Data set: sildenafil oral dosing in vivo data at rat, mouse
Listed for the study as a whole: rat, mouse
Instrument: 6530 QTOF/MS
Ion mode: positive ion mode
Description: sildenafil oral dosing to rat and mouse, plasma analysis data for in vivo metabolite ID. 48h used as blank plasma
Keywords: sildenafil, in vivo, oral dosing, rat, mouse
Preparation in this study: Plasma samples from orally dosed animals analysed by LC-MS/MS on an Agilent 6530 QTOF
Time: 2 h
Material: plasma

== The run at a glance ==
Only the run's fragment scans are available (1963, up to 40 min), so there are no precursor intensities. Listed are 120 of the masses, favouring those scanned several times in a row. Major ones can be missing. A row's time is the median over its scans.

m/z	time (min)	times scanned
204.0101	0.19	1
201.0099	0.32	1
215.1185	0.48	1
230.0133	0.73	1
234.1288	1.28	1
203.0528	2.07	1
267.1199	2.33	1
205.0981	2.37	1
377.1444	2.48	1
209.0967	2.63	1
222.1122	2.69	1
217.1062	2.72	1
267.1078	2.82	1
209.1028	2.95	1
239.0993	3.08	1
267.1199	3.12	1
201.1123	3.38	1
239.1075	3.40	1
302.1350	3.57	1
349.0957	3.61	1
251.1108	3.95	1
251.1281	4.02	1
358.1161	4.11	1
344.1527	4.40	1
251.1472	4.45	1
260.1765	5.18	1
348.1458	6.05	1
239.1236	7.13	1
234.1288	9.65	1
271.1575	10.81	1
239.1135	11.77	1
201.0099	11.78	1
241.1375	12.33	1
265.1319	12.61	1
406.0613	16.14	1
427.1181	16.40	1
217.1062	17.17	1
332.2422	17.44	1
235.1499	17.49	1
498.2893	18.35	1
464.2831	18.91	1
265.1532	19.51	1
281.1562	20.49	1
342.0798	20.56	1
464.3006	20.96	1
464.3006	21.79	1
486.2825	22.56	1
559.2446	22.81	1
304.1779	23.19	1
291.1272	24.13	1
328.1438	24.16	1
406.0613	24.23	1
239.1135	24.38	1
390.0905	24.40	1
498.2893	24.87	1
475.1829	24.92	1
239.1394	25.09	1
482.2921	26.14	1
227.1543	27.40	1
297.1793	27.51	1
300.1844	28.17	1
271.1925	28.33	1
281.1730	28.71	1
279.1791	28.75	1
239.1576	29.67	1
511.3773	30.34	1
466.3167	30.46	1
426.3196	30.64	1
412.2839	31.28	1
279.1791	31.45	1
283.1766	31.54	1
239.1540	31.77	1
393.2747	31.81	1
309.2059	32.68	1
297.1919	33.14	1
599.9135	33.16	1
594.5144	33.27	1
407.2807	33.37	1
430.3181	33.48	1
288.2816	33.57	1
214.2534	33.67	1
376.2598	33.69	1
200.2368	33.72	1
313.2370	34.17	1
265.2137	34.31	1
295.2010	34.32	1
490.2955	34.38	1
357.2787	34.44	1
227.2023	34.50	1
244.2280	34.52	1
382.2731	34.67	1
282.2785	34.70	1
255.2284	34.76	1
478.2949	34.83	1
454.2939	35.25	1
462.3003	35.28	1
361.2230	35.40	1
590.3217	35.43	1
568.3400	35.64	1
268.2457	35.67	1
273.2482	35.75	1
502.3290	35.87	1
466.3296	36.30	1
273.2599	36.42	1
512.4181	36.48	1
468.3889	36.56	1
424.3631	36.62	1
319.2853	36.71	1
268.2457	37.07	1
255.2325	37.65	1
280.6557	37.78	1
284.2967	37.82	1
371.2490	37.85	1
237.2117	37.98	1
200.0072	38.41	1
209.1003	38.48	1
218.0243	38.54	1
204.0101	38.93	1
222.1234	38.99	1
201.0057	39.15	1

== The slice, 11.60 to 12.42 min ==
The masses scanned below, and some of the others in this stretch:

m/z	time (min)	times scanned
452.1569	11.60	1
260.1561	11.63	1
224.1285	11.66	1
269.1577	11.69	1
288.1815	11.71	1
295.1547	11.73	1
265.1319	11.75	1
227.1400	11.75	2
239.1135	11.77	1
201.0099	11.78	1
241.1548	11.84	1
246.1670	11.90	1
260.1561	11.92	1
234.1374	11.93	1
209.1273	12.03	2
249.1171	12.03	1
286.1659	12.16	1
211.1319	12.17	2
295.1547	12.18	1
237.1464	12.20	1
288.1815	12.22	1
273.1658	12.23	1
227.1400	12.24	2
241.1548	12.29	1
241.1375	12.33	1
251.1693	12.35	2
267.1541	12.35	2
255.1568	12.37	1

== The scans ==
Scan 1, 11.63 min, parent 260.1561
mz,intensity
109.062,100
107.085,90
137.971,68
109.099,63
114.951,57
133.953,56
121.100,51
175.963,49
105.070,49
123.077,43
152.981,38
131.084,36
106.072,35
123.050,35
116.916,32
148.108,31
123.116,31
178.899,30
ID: Not annotated.

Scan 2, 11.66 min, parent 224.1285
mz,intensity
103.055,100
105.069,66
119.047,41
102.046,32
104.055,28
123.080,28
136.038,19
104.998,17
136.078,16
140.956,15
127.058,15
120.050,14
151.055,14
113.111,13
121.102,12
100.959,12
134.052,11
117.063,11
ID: The ion is C12H18NO3+.

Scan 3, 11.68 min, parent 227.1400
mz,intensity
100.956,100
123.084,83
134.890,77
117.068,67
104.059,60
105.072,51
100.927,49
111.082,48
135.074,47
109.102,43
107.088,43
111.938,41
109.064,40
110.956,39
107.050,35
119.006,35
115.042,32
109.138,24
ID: Fragments with one fitting formula: 111.082 C7H11O+, 109.102 C8H13+, 107.050 C7H7O+.

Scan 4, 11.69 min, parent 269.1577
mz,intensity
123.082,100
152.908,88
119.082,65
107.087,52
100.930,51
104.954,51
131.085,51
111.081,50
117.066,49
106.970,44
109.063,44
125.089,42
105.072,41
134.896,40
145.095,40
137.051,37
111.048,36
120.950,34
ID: Tentative composition C15H25O2S+. Much of the strong signal is not assigned to this ion.

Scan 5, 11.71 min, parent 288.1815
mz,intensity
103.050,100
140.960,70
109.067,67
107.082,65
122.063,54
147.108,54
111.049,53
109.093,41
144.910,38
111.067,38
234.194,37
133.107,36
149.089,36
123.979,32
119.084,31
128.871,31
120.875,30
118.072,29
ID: Unassigned.

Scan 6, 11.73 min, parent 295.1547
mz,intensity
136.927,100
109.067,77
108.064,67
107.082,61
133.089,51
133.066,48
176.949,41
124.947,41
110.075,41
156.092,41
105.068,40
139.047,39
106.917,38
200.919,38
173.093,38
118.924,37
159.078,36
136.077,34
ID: Tentative composition C16H23O5+. Much of the strong signal is not assigned to this ion.

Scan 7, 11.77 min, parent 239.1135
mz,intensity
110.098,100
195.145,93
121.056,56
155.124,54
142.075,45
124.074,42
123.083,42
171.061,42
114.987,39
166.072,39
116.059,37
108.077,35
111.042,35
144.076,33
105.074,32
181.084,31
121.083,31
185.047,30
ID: Fragments with one fitting formula: 144.076 C5H10N3O2+.

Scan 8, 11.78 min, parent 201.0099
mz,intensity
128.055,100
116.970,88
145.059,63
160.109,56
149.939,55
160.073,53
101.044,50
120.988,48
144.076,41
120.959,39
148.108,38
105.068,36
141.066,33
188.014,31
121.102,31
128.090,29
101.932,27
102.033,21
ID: No confident match or formula.

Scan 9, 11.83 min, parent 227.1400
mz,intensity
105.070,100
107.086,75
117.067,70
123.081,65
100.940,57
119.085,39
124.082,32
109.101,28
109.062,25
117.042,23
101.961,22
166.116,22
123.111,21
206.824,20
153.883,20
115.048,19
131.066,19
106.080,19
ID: Fragments with one fitting formula: 119.085 C9H11+, 109.101 C8H13+, 107.086 C8H11+, 105.070 C8H9+. Formula candidates: C11H19N2O3+, score 0.38.

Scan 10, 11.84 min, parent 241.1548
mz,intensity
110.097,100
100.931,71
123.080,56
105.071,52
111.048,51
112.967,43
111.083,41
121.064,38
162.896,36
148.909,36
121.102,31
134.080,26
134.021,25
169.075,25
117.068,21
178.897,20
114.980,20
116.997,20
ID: Tentative composition C12H21N2O3+. A better scan would help confirm this. Much of the strong signal is not assigned to this ion.

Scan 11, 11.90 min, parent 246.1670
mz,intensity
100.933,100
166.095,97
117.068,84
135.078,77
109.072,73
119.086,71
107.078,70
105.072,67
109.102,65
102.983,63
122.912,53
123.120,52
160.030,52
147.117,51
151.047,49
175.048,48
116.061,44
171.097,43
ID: No confident match or formula.

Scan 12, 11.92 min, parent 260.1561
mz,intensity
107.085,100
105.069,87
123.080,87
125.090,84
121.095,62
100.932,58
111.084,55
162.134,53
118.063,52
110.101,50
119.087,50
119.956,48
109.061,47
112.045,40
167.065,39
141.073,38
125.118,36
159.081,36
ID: No confident match or formula.

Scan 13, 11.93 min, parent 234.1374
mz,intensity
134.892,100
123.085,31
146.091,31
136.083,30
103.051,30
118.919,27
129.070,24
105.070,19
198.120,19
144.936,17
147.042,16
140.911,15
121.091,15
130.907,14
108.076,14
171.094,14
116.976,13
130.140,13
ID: No confident match or formula.

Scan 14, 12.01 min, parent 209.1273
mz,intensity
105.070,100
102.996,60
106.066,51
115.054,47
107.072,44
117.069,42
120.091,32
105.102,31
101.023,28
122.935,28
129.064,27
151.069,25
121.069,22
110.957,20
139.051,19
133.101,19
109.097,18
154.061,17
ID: Possibly a dimer of the ion at 105.070. Fragments with one fitting formula: 133.101 C10H13+, 117.069 C9H9+, 106.066 C7H8N+, 105.102 C4H13N2O+, 105.070 C8H9+.

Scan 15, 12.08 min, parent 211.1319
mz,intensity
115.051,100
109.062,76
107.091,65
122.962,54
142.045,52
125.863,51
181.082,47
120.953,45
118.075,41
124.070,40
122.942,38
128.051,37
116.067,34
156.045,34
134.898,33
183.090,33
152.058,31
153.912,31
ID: Mass differences fit C3H9N to 152.058.

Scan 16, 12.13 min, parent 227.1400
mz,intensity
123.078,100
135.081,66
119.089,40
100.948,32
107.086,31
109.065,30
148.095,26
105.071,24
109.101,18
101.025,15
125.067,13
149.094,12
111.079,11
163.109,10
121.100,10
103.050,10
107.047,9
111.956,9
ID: Tentative composition C11H19N2O3+. This ion alone may not settle the call. Much of the strong signal is not assigned to this ion.

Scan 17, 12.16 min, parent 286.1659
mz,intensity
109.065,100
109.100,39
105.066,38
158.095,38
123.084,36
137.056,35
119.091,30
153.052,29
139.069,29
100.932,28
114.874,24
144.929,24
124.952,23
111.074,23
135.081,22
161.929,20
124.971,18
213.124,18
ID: C14H24NO5+; most likely C14H20O5 as [M+NH4]+. No structure assigned. Much of the strong signal is not assigned to this ion.

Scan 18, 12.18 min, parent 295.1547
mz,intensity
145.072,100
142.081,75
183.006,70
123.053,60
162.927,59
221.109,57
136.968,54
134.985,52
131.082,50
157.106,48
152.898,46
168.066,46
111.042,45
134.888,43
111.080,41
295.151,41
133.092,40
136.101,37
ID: Unassigned.

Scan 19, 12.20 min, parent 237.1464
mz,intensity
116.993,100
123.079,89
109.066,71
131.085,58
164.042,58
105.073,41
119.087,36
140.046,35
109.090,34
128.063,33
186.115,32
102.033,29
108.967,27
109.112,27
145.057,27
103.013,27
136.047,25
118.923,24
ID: Not annotated.

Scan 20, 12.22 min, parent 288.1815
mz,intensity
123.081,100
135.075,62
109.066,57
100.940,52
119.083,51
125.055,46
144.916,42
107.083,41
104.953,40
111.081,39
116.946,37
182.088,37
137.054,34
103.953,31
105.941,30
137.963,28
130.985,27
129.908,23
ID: Tentative composition C14H26NO5+. Much of the strong signal is not assigned to this ion.

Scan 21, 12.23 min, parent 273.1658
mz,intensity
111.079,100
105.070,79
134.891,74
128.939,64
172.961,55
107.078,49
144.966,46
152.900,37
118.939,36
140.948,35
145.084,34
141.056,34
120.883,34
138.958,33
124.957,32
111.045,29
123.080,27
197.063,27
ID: Fragments with one fitting formula: 111.045 C6H7O2+, 105.070 C8H9+.

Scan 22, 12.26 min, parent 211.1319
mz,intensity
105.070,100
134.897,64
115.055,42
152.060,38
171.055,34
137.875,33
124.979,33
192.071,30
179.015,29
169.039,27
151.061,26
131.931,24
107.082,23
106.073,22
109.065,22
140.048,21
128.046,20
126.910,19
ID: Fragments with one fitting formula: 105.070 C8H9+.

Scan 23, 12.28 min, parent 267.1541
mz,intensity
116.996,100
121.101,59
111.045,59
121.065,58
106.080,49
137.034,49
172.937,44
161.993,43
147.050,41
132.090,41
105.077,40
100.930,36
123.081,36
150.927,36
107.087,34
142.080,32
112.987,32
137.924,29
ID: Fragments with one fitting formula: 121.101 C9H13+, 107.087 C8H11+.

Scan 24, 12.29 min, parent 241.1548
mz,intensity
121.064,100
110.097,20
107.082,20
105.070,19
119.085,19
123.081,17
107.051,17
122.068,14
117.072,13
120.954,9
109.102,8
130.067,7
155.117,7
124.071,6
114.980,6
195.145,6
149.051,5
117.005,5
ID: Tentative composition C12H21N2O3+. Confidence 0.86.
Peaks: 105.070 = C8H9+ | 107.082 = C3H11N2O2+ | 109.102 = C8H13+ | 110.097 = C7H12N+ | 119.085 = C9H11+ | 121.064 = C8H9O+

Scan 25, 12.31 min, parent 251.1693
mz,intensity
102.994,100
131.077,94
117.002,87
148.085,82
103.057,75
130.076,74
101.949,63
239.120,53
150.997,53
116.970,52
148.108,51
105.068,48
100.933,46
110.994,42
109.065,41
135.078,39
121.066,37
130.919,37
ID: No annotation.

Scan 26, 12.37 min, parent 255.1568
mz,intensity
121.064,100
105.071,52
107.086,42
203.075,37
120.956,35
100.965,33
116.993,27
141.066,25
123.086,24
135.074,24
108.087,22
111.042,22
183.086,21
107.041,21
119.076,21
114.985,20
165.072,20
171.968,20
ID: Unknown.

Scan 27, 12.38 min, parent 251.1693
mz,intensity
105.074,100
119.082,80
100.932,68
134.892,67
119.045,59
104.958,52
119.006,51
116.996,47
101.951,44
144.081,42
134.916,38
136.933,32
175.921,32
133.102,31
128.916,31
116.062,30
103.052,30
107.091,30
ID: Unknown.

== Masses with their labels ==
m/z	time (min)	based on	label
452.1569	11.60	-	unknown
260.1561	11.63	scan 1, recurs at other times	unknown (perhaps background, or a peak's tail)
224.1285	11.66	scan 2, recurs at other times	probably C12H18NO3+ (perhaps background, or a peak's tail)
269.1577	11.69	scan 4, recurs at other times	tentatively C15H25O2S+ (the spectrum may be mixed) (perhaps background, or a peak's tail)
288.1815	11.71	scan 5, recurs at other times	unknown (perhaps background, or a peak's tail)
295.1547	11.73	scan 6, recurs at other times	tentatively C16H23O5+ (the spectrum may be mixed) (perhaps background, or a peak's tail)
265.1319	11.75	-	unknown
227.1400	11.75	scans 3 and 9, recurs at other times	unknown (perhaps background, or a peak's tail)
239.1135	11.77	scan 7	unknown
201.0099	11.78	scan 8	unknown
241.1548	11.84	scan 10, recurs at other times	tentatively C12H21N2O3+ (the spectrum may be mixed) (perhaps background, or a peak's tail)
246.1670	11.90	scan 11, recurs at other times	unknown (perhaps background, or a peak's tail)
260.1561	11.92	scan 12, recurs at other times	unknown (perhaps background, or a peak's tail)
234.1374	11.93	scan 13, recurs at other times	unknown (perhaps background, or a peak's tail)
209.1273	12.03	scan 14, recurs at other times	unknown (perhaps background, or a peak's tail)
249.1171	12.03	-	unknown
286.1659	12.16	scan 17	probably C14H20O5 [M+NH4]+ (the spectrum may be mixed)
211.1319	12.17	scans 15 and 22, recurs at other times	unknown (perhaps background, or a peak's tail)
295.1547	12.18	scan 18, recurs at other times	unknown (perhaps background, or a peak's tail)
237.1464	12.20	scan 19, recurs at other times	unknown (perhaps background, or a peak's tail)
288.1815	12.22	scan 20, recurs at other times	tentatively C14H26NO5+ (the spectrum may be mixed) (perhaps background, or a peak's tail)
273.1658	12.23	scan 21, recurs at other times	unknown (perhaps background, or a peak's tail)
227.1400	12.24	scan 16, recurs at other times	tentatively C11H19N2O3+ (the spectrum may be mixed) (perhaps background, or a peak's tail)
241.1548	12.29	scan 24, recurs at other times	tentatively C12H21N2O3+ (perhaps background, or a peak's tail)
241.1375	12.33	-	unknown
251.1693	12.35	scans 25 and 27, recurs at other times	unknown (perhaps background, or a peak's tail)
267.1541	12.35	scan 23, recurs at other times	unknown (perhaps background, or a peak's tail)
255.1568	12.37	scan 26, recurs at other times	unknown (perhaps background, or a peak's tail)